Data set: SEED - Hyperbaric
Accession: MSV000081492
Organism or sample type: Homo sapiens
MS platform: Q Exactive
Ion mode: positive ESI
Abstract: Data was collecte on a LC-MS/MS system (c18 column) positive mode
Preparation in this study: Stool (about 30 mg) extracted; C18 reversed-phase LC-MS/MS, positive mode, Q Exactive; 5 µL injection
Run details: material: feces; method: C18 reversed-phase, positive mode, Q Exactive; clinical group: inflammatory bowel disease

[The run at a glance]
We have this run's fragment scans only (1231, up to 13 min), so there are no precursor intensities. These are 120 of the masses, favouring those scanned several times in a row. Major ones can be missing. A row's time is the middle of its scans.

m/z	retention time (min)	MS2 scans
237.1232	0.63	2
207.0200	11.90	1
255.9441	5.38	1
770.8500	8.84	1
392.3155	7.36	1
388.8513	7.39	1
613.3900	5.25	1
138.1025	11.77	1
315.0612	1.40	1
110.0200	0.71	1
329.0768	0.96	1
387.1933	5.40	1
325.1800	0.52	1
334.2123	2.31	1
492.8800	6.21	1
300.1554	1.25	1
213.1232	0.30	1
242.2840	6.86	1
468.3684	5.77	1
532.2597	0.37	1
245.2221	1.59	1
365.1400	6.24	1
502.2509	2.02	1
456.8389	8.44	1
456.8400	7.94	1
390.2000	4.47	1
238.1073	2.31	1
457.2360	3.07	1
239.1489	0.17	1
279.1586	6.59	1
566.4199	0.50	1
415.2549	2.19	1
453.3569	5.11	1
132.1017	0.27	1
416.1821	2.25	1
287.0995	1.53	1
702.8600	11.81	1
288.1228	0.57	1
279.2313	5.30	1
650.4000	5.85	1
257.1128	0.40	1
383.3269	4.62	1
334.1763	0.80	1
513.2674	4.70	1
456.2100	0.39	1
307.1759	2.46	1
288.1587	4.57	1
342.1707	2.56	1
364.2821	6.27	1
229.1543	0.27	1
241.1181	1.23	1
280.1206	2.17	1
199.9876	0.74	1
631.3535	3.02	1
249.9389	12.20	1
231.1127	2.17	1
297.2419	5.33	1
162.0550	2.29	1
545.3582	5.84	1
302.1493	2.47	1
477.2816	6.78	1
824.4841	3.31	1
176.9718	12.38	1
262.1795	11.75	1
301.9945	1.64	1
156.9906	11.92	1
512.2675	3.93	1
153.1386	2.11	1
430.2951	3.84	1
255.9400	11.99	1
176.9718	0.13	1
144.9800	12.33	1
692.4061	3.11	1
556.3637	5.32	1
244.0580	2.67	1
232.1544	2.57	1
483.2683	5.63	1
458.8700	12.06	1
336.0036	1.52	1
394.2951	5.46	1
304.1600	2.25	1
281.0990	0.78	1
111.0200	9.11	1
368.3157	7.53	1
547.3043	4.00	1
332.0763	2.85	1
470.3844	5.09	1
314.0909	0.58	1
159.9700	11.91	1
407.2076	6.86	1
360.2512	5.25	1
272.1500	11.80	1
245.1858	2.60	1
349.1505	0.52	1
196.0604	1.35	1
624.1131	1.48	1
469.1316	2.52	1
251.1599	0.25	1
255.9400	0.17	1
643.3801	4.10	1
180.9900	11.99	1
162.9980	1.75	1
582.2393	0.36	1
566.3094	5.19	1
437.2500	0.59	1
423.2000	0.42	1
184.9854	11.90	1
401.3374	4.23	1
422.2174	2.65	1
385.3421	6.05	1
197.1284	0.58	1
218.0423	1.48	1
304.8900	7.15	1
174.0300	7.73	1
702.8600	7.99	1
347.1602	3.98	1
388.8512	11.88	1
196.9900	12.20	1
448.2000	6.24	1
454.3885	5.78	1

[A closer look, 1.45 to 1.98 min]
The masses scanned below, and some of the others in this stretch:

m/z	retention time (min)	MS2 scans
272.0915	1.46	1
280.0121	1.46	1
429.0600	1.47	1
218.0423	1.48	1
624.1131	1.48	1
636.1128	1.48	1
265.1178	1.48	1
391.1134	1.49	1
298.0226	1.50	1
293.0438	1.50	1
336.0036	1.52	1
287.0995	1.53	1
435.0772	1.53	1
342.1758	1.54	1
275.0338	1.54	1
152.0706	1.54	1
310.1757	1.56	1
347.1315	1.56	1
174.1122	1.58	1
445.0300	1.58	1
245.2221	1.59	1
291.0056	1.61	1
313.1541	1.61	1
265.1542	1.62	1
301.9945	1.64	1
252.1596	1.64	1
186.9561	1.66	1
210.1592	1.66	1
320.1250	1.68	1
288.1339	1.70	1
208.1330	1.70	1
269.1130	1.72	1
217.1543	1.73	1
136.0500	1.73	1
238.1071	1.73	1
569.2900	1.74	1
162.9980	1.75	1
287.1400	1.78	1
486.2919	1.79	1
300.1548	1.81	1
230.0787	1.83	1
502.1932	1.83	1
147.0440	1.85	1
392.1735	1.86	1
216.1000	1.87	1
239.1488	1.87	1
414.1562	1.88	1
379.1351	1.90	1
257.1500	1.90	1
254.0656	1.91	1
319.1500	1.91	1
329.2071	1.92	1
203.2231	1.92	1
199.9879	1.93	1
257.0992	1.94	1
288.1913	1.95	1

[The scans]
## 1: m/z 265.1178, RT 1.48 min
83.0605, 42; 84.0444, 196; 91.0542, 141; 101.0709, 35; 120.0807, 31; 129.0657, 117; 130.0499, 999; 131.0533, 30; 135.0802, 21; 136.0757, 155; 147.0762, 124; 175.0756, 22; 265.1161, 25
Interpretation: [M+H]+ of Phenylacetylglutamine (C13H16N2O4); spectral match. NC(=O)CCC(NC(=O)Cc1ccccc1)C(=O)O.
Peak assignments:
- m/z 265.1161 precursor
- m/z 147.0762 C5H11N2O3+ (*NC(CCC(N)=O)C(=O)O)
- m/z 136.0757 C8H10NO+ (*NC(=O)Cc1ccccc1)
- m/z 130.0499 C5H8NO3+ (*C(CCC(N)=O)C(=O)O)
- m/z 129.0657 C5H9N2O2+ (loss of C8H8O2)
- m/z 101.0709 C4H9N2O+ (loss of C9H8O3)
- m/z 91.0542 C7H7+ benzyl/tropylium
- m/z 84.0444 C4H6NO+ (loss of C9H11NO3)
- m/z 83.0605 C4H7N2+ (loss of C9H10O4)

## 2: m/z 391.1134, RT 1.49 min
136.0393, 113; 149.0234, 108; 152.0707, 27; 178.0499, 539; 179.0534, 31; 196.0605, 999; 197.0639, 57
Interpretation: Ion formula C18H19N2O8+; adduct and structure open.
Peak assignments:
- m/z 196.0605 C9H10NO4+ (loss of C9H9NO4)
- m/z 178.0499 C9H8NO3+
- m/z 149.0234 C8H5O3+
- m/z 136.0393 C7H6NO2+

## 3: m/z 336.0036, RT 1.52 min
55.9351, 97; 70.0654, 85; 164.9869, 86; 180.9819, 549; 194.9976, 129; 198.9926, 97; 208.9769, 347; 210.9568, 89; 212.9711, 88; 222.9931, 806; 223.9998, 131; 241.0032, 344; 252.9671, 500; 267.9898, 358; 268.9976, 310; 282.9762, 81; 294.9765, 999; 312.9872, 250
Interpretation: Probably not a sample metabolite as such: iron adduct ion, FeC12H12N2O6+.

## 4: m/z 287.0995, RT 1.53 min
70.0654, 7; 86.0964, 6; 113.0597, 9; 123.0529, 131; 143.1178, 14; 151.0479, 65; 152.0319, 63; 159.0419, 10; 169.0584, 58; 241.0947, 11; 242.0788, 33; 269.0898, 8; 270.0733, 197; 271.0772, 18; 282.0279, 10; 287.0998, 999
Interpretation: Appears at about the same time as scan 1, and the two masses fit one molecule, C13H16N2O4, as [M+H]+ there and [M+Na]+ here. Neutral formula C13H16N2O4 ([M+Na]+); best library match Phenylacetylglutamine, SMILES NC(=O)CCC(NC(=O)Cc1ccccc1)C(=O)O.
Peak assignments:
- m/z 287.0998 precursor
- m/z 270.0733 C13H13NNaO4+ (loss of NH3)
- m/z 169.0584 C5H10N2NaO3+ (loss of C8H6O)
- m/z 152.0319 C5H7NNaO3+ (loss of C8H9NO)
- m/z 151.0479 C5H8N2NaO2+ (loss of C8H8O2)
- m/z 123.0529 C4H8N2NaO+ (loss of C9H8O3)

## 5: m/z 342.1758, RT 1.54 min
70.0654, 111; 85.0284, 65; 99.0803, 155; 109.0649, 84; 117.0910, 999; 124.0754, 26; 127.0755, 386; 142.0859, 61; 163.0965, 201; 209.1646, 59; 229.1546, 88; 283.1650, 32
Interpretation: C13H28NO9+; most likely C13H24O9 as [M+NH4]+. No structure assigned.
Peak assignments:
- m/z 163.0965 C7H15O4+ (loss of C6H13NO5)
- m/z 127.0755 C7H11O2+
- m/z 117.0910 C6H13O2+
- m/z 109.0649 C7H9O+
- m/z 99.0803 C6H11O+
- m/z 85.0284 C4H5O2+

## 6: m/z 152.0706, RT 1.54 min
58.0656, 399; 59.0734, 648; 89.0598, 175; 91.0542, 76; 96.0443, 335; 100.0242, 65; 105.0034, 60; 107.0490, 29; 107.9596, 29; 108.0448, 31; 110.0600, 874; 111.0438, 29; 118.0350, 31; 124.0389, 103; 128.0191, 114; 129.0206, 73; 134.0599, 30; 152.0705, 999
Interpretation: Ion formula C8H10NO2+; adduct and structure open. This scan alone may not settle the call.

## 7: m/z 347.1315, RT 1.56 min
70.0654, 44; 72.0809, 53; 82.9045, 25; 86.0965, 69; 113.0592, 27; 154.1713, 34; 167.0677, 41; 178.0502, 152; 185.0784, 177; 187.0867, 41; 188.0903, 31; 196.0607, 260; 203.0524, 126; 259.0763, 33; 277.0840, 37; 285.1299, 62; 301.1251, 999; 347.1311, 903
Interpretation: Elutes with scan 5, and the two masses fit one molecule, C13H24O9, as [M+NH4]+ there and [M+Na]+ here. So this ion is probably C13H24NaO9+.
Chance of each structure for C13H24O9 [M+Na]+:
- O=C(O)C(O)CCCCCOC1OC(CO)C(O)C(O)C1O (in silico): 11%
- not listed: 89%
Peak assignments:
- m/z 347.1311 precursor
- m/z 301.1251 C12H22NaO7+ (loss of CH2O2)
- m/z 285.1299 C12H22NaO6+ (loss of CH2O3)
- m/z 203.0524 C6H12NaO6+ (loss of C7H12O3)
- m/z 185.0784 C7H14NaO4+ (loss of C6H10O5)
- m/z 167.0677 C7H12NaO3+ (loss of C6H12O6)

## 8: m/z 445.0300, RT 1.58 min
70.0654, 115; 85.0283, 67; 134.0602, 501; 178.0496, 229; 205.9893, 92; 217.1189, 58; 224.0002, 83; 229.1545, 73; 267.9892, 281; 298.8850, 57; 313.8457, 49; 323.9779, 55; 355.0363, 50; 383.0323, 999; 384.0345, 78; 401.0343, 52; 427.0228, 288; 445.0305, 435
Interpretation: Small ions: 85.0283 C4H5O2+, 70.0654 C4H8N+. No confident formula. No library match.

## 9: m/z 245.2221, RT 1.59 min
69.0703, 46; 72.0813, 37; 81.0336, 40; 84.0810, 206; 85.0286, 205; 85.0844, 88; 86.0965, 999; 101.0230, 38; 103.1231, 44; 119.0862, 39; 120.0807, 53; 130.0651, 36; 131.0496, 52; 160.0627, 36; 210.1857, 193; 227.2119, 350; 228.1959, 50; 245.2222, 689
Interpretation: C13H29N2O2+; most likely C13H28N2O2 as [M+H]+. No structure assigned.
Chance of each structure for C13H28N2O2 [M+H]+:
- CCCCCC(O)CC(=O)NCCCCCN (in silico): 14%
- not listed: 86%
Peak assignments:
- m/z 245.2222 precursor
- m/z 228.1959 C13H26NO2+ (loss of NH3)
- m/z 227.2119 C13H27N2O+ (loss of H2O)
- m/z 210.1857 C13H24NO+ (loss of H2O + NH3)
- m/z 120.0807 C8H10N+
- m/z 103.1231 C5H15N2+ (loss of C8H14O2)
- m/z 86.0965 C5H12N+ (loss of C8H17NO2)
- m/z 85.0286 C4H5O2+
- m/z 84.0810 C5H10N+ (loss of C8H19NO2)
- m/z 69.0703 C5H9+ (loss of C8H20N2O2)

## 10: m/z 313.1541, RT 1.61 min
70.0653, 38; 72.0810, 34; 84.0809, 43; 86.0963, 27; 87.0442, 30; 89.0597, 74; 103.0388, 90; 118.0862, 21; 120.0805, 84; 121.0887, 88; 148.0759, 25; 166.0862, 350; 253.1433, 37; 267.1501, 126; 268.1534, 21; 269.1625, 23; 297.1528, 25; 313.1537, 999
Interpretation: C18H21N2O3+; most likely C18H20N2O3 as [M+H]+. No structure assigned.
Peak assignments:
- m/z 313.1537 precursor
- m/z 267.1501 C17H19N2O+ (loss of CH2O2)
- m/z 166.0862 C9H12NO2+ (loss of C9H9NO)
- m/z 148.0759 C9H10NO+ (loss of C9H11NO2)
- m/z 121.0887 C8H11N+•
- m/z 120.0805 C8H10N+ (loss of C10H11NO3)
- m/z 118.0862 C5H12NO2+ (loss of C13H9NO)
- m/z 103.0388 C4H7O3+
- m/z 87.0442 C4H7O2+
- m/z 86.0963 C5H12N+
- m/z 84.0809 C5H10N+
- m/z 72.0810 C4H10N+
- m/z 70.0653 C4H8N+

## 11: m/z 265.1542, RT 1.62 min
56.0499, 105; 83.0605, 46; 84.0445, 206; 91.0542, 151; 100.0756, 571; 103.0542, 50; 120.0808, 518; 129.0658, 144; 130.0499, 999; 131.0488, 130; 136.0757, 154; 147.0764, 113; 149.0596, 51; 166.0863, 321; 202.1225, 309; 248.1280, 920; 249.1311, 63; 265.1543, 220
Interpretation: Ion formula C14H21N2O3+; adduct and structure open.
Peak assignments:
- m/z 265.1543 precursor
- m/z 248.1280 C14H18NO3+ (loss of NH3)
- m/z 202.1225 C13H16NO+ (loss of CH5NO2)
- m/z 166.0863 C9H12NO2+ (loss of C5H9NO)
- m/z 149.0596 C9H9O2+ (loss of C5H12N2O)
- m/z 147.0764 C5H11N2O3+ (loss of C9H10)
- m/z 136.0757 C8H10NO+ (loss of C6H11NO2)
- m/z 131.0488 C9H7O+ (loss of C5H14N2O2)
- m/z 130.0499 C5H8NO3+ (loss of C9H13N)
- m/z 129.0658 C5H9N2O2+ (loss of C9H12O)
- m/z 120.0808 C8H10N+ (loss of C6H11NO3)
- m/z 103.0542 C8H7+ (loss of C6H14N2O3)
- m/z 100.0756 C5H10NO+ (loss of C9H11NO2)
- m/z 91.0542 C7H7+ (loss of C7H14N2O3)
- m/z 84.0445 C4H6NO+ (loss of C10H15NO2)
- m/z 83.0605 C4H7N2+ (loss of C10H14O3)
- m/z 56.0499 C3H6N+

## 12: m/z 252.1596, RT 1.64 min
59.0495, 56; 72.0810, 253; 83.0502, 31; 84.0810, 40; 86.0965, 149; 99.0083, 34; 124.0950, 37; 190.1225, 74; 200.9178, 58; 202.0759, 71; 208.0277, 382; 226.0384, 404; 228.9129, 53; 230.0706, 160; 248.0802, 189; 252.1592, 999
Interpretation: Small ions: 99.0083 C4H3O3+, 86.0965 C5H12N+, 84.0810 C5H10N+, 72.0810 C4H10N+, 59.0495 C3H7O+. No confident formula. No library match.

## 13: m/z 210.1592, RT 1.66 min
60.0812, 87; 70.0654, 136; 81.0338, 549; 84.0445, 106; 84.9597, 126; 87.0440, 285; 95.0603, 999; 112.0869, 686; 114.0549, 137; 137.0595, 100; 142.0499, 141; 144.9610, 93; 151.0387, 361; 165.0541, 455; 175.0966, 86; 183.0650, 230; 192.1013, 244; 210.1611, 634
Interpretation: Small ions: 112.0869 C5H10N3+, 95.0603 C5H7N2+, 84.0445 C4H6NO+, 81.0338 C5H5O+, 70.0654 C4H8N+, 60.0812 C3H10N+. No confident formula. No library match.

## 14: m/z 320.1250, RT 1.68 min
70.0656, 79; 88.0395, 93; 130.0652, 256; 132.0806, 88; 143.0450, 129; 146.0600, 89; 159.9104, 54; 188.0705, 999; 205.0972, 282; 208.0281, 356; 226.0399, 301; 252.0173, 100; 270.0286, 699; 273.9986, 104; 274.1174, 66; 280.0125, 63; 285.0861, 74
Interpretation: C15H18N3O5+; most likely C15H17N3O5 as [M+H]+. No structure assigned. This scan alone may not settle the call.
Chance of each structure for C15H17N3O5 [M+H]+:
- aspartyltryptophan, NC(CC(=O)O)C(=O)NC(Cc1c[nH]c2ccccc12)C(=O)O: 39%
- NC(CC(=O)NC(Cc1c[nH]c2ccccc12)C(=O)O)C(=O)O: 3%
- not listed: 58%
Peak assignments:
- m/z 285.0861 C15H13N2O4+ (loss of H2O + NH3)
- m/z 205.0972 C11H13N2O2+ (loss of C4H5NO3)
- m/z 188.0705 C11H10NO2+ (loss of C4H8N2O3)
- m/z 146.0600 C9H8NO+ (loss of C6H10N2O4)
- m/z 143.0450 C5H7N2O3+ (loss of C10H11NO2)
- m/z 132.0806 C9H10N+ (loss of C6H8N2O5)
- m/z 130.0652 C9H8N+ (loss of C6H10N2O5)
- m/z 88.0395 C3H6NO2+
- m/z 70.0656 C4H8N+

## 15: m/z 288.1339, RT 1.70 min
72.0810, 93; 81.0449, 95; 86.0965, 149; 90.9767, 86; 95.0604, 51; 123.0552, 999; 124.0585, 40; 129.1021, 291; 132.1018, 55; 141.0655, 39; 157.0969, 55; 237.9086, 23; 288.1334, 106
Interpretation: Ion formula C15H18N3O3+; adduct and structure open. Class: Carboxylic acids and derivatives.
Peak assignments:
- m/z 288.1334 precursor
- m/z 157.0969 C7H13N2O2+ (loss of C8H5NO)
- m/z 129.1021 C6H13N2O+ (loss of C9H5NO2)
- m/z 123.0552 C6H7N2O+ (loss of C9H11NO2)
- m/z 95.0604 C5H7N2+ (loss of C10H11NO3)
- m/z 86.0965 C5H12N+
- m/z 81.0449 C4H5N2+
- m/z 72.0810 C4H10N+

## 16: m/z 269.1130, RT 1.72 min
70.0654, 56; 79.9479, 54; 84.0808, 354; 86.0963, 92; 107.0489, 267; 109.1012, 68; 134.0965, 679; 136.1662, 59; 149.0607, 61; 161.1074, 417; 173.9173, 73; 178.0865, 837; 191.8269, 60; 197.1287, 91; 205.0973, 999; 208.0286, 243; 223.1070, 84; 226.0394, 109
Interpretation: C12H17N2O5+; most likely C12H16N2O5 as [M+H]+. No structure assigned.
Chance of each structure for C12H16N2O5 [M+H]+:
- NC(Cc1ccc(C(O)C(N)C(=O)O)cc1)C(=O)O: 12%
- NC(CCCCn1c(C=O)ccc1C(=O)O)C(=O)O (in silico): 10%
- not listed: 78%
Peak assignments:
- m/z 223.1070 C11H15N2O3+ (loss of CH2O2)
- m/z 205.0973 C11H13N2O2+ (loss of CH2O2 + H2O)
- m/z 197.1287 C10H17N2O2+ (loss of C2O3)
- m/z 178.0865 C10H12NO2+ (loss of C2H5NO3)
- m/z 161.1074 C10H13N2+ (loss of C2H4O5)
- m/z 149.0607 C9H9O2+ (loss of C3H8N2O3)
- m/z 134.0965 C9H12N+ (loss of C3H5NO5)
- m/z 109.1012 C8H13+ (loss of C4H4N2O5)
- m/z 107.0489 C7H7O+ (loss of C5H10N2O4)
- m/z 86.0963 C5H12N+ (loss of C7H5NO5)
- m/z 84.0808 C5H10N+ (loss of C7H7NO5)
- m/z 70.0654 C4H8N+ (loss of C8H9NO5)

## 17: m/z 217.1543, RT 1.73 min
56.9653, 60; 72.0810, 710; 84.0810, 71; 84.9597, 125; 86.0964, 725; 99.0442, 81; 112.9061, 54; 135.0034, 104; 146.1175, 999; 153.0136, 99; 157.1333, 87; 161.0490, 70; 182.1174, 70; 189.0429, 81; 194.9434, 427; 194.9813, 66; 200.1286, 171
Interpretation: C10H21N2O3+; most likely C10H20N2O3 as [M+H]+. No structure assigned. This scan alone may not settle the call.
Chance of each structure for C10H20N2O3 [M+H]+:
- Valylvaline, CC(C)C(N)C(=O)NC(C(=O)O)C(C)C: 16%
- not listed: 84%
Peak assignments:
- m/z 200.1286 C10H18NO3+ (loss of NH3)
- m/z 182.1174 C10H16NO2+ (loss of H2O + NH3)
- m/z 157.1333 C8H17N2O+ (loss of C2H4O2)
- m/z 146.1175 C7H16NO2+ (loss of C3H5NO)
- m/z 99.0442 C5H7O2+ (loss of C5H14N2O)
- m/z 86.0964 C5H12N+ (loss of C5H9NO3)
- m/z 84.0810 C5H10N+ (loss of C5H11NO3)
- m/z 72.0810 C4H10N+ (loss of C6H11NO3)

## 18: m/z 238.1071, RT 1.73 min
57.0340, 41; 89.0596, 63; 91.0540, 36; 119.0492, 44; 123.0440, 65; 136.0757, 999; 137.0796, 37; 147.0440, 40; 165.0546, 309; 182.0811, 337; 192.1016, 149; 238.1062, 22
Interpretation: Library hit: CCC(=O)NC(Cc1ccc(O)cc1)C(=O)O; C12H15NO4; [M+H]+.
Peak assignments:
- m/z 238.1062 precursor
- m/z 192.1016 C11H14NO2+ (loss of CH2O2)
- m/z 182.0811 C9H12NO3+ (*NC(Cc1ccc(O)cc1)C(=O)O)
- m/z 165.0546 C9H9O3+ (*C(Cc1ccc(O)cc1)C(=O)O)
- m/z 147.0440 C9H7O2+ (loss of C3H9NO2)
- m/z 136.0757 C8H10NO+ tyrosine immonium
- m/z 123.0440 C7H7O2+ (loss of C5H9NO2)
- m/z 119.0492 C8H7O+ (loss of C4H9NO3)
- m/z 91.0540 C7H7+ benzyl/tropylium
- m/z 89.0596 C4H9O2+ (loss of C8H7NO2)
- m/z 57.0340 C3H5O+ (loss of C9H11NO3)

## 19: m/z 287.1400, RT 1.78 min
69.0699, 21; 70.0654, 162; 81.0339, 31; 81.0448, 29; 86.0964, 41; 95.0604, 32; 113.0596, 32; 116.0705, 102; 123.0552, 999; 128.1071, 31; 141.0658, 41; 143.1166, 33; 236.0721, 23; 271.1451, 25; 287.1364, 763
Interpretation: Small ions: 123.0552 C6H7N2O+, 116.0705 C5H10NO2+, 70.0654 C4H8N+. Ranked ion formulas (unconfirmed): C16H19N2O3+ 0.35. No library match.

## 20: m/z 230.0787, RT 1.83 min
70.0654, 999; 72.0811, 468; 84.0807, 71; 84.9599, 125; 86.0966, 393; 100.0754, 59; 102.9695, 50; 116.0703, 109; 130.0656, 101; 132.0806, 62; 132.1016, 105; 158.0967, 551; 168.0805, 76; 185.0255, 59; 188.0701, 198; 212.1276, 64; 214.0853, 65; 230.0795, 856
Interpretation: Best ion formula, uncertain: C11H13NNaO3+. Another ion of the same compound would help confirm this.
Peak assignments:
- m/z 230.0795 precursor
- m/z 188.0701 C11H10NO2+
- m/z 132.0806 C9H10N+ (loss of C2H3NaO3)
- m/z 130.0656 C9H8N+ (loss of C2H5NaO3)
- m/z 116.0703 C5H10NO2+ (loss of C6H3NaO)
- m/z 100.0754 C5H10NO+ (loss of C6H3NaO2)
- m/z 84.0807 C5H10N+ (loss of C6H3NaO3)
- m/z 72.0811 C4H10N+ (loss of C7H3NaO3)
- m/z 70.0654 C4H8N+ (loss of C7H5NaO3)

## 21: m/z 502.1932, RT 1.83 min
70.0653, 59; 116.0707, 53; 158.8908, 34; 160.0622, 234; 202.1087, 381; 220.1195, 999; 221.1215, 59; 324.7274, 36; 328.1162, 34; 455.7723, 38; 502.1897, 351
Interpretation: Small ions: 116.0707 C5H10NO2+, 70.0653 C4H8N+. No confident formula. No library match.

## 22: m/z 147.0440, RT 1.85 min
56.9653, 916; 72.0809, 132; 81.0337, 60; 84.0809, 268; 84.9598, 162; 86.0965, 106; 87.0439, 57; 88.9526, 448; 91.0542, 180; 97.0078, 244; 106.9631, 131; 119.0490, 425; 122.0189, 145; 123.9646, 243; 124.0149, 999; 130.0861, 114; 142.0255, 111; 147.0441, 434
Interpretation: Neutral losses: CO to 119.0490. Small ions: 91.0542 C7H7+, 84.0809 C5H10N+, 81.0337 C5H5O+, 72.0809 C4H10N+. No confident formula. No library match.

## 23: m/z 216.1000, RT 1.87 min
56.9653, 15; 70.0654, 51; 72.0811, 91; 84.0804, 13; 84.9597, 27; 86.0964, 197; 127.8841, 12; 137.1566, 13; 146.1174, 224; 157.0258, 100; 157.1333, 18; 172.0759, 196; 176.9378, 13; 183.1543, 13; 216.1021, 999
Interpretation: Neutral losses: C3H9N to 157.0258. Small ions: 86.0964 C5H12N+, 84.0804 C5H10N+, 72.0811 C4H10N+, 70.0654 C4H8N+. No confident formula. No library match.

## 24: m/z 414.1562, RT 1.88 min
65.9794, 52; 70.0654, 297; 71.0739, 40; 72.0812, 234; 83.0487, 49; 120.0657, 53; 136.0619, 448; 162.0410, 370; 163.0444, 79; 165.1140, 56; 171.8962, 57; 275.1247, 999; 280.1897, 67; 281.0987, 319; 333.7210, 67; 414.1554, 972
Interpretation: Small ions: 162.0410 C6H4N5O+, 136.0619 C5H6N5+, 120.0657 C4H10NO3+, 72.0812 C4H10N+, 70.0654 C4H8N+. No confident formula. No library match.

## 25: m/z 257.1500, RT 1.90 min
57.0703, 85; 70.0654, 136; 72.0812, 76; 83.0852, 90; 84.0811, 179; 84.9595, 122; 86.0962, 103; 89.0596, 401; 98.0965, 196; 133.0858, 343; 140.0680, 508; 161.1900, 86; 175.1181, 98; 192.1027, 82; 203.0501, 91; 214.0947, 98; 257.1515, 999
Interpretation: Small ions: 133.0858 C6H13O3+, 98.0965 C6H12N+, 89.0596 C4H9O2+, 86.0962 C5H12N+, 84.0811 C5H10N+, 83.0852 C6H11+, 72.0812 C4H10N+, 70.0654 C4H8N+, 57.0703 C4H9+. No confident formula. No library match.

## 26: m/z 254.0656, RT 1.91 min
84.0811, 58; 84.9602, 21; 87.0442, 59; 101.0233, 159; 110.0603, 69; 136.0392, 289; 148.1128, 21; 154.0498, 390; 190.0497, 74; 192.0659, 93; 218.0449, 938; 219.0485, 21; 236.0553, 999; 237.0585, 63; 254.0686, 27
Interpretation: C11H12NO6+; most likely C11H11NO6 as [M+H]+. No structure assigned.
Chance of each structure for C11H11NO6 [M+H]+:
- 5-(3-carboxypropanoylamino)-2-hydroxybenzoic acid, O=C(O)CCC(=O)Nc1ccc(O)c(C(=O)O)c1: 49%
- 4-(3-carboxypropanoylamino)-2-hydroxybenzoic acid, O=C(O)CCC(=O)Nc1ccc(C(=O)O)c(O)c1: 12%
- not listed: 39%
Peak assignments:
- m/z 254.0686 precursor
- m/z 236.0553 C11H10NO5+ (loss of H2O)
- m/z 218.0449 C11H8NO4+ (loss of 2 H2O)
- m/z 192.0659 C10H10NO3+ (loss of CH2O3)
- m/z 190.0497 C10H8NO3+ (loss of CH2O2 + H2O)
- m/z 154.0498 C7H8NO3+ (loss of C4H4O3)
- m/z 136.0392 C7H6NO2+ (loss of C4H6O4)
- m/z 110.0603 C6H8NO+ (loss of C5H4O5)
- m/z 101.0233 C4H5O3+ (loss of C7H7NO3)
- m/z 87.0442 C4H7O2+ (loss of C7H5NO4)

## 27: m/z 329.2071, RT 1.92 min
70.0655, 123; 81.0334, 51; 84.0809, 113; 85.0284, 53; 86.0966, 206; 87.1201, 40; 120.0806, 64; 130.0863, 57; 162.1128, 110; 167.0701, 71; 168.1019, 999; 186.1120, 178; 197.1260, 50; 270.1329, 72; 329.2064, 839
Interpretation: C16H29N2O5+; most likely C16H28N2O5 as [M+H]+. No structure assigned.
Chance of each structure for C16H28N2O5 [M+H]+:
- C[N+](C)(C)CC(CC(=O)[O-])OC(=O)CCC(=O)N1CCCCC1 (in silico): 18%
- not listed: 82%
Peak assignments:
- m/z 329.2064 precursor
- m/z 270.1329 C13H20NO5+ (loss of C3H9N)
- m/z 186.1120 C9H16NO3+ (loss of C7H13NO2)
- m/z 168.1019 C9H14NO2+ (loss of C7H15NO3)
- m/z 167.0701 C9H11O3+ (loss of C7H18N2O2)
- m/z 162.1128 C7H16NO3+ (loss of C9H13NO2)
- m/z 130.0863 C6H12NO2+ (loss of C10H17NO3)
- m/z 120.0806 C8H10N+
- m/z 86.0966 C5H12N+
- m/z 85.0284 C4H5O2+
- m/z 84.0809 C5H10N+
- m/z 81.0334 C5H5O+
- m/z 70.0655 C4H8N+

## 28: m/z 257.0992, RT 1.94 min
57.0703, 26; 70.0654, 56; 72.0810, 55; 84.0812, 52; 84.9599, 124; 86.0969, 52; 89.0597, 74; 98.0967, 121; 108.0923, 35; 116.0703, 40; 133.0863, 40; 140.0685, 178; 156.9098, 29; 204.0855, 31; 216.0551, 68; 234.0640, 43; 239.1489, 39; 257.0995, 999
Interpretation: Small ions: 133.0863 C6H13O3+, 116.0703 C5H10NO2+, 98.0967 C6H12N+, 89.0597 C4H9O2+, 72.0810 C4H10N+, 70.0654 C4H8N+, 57.0703 C4H9+. No confident formula. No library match.

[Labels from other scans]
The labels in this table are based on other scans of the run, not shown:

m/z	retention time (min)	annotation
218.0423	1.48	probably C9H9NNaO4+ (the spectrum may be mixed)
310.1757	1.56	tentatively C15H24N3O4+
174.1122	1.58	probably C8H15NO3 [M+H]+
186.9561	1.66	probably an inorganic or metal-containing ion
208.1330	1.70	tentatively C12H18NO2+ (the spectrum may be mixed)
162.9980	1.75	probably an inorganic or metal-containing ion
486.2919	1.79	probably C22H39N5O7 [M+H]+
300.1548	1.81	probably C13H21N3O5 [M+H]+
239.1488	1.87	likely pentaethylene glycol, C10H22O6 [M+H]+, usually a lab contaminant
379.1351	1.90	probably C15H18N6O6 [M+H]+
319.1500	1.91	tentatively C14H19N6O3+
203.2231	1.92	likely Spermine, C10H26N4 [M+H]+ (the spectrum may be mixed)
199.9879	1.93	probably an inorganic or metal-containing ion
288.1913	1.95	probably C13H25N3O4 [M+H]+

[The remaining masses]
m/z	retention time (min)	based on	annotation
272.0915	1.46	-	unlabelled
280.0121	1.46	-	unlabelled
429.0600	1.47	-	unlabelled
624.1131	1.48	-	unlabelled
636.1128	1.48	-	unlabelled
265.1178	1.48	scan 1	putatively Phenylacetylglutamine, C13H16N2O4 [M+H]+
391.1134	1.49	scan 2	C18H19N2O8+
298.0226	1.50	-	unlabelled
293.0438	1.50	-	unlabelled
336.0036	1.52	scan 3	probably an iron adduct ion
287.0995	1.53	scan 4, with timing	probably [M+Na]+ of the molecule that gives 265.1178 (putatively Phenylacetylglutamine)
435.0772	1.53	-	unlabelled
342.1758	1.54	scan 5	probably C13H24O9 [M+NH4]+
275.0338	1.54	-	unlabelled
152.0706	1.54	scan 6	probably C8H10NO2+
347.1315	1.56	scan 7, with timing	probably [M+Na]+ of the molecule that gives 342.1758 (C13H24O9)
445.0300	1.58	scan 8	unlabelled
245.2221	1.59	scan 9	probably C13H28N2O2 [M+H]+
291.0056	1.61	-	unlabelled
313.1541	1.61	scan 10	probably C18H20N2O3 [M+H]+
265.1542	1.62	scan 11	C14H21N2O3+
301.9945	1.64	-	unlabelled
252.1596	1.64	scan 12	unlabelled
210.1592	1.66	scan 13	unlabelled
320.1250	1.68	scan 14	probably C15H17N3O5 [M+H]+
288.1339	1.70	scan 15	C15H18N3O3+
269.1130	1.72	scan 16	probably C12H16N2O5 [M+H]+
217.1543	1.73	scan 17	probably C10H20N2O3 [M+H]+
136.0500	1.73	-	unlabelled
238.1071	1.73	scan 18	putatively CCC(=O)NC(Cc1ccc(O)cc1)C(=O)O, C12H15NO4 [M+H]+
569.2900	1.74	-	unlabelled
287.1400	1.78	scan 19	unlabelled
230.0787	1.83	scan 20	tentatively C11H13NNaO3+
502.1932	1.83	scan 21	unlabelled
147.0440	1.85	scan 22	unlabelled
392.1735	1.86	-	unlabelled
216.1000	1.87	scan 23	unlabelled
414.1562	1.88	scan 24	unlabelled
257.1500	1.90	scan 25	unlabelled
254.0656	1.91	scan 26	probably C11H11NO6 [M+H]+
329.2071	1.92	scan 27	probably C16H28N2O5 [M+H]+
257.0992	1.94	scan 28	unlabelled

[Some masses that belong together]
- At 1.48 min, 2 masses probably come from one molecule, putatively Phenylacetylglutamine (C13H16N2O4): 265.1178 [M+H]+ and 287.0995 [M+Na]+.
- At 1.54 min, 2 masses probably come from one molecule, C13H24O9: 342.1758 [M+NH4]+ and 347.1315 [M+Na]+.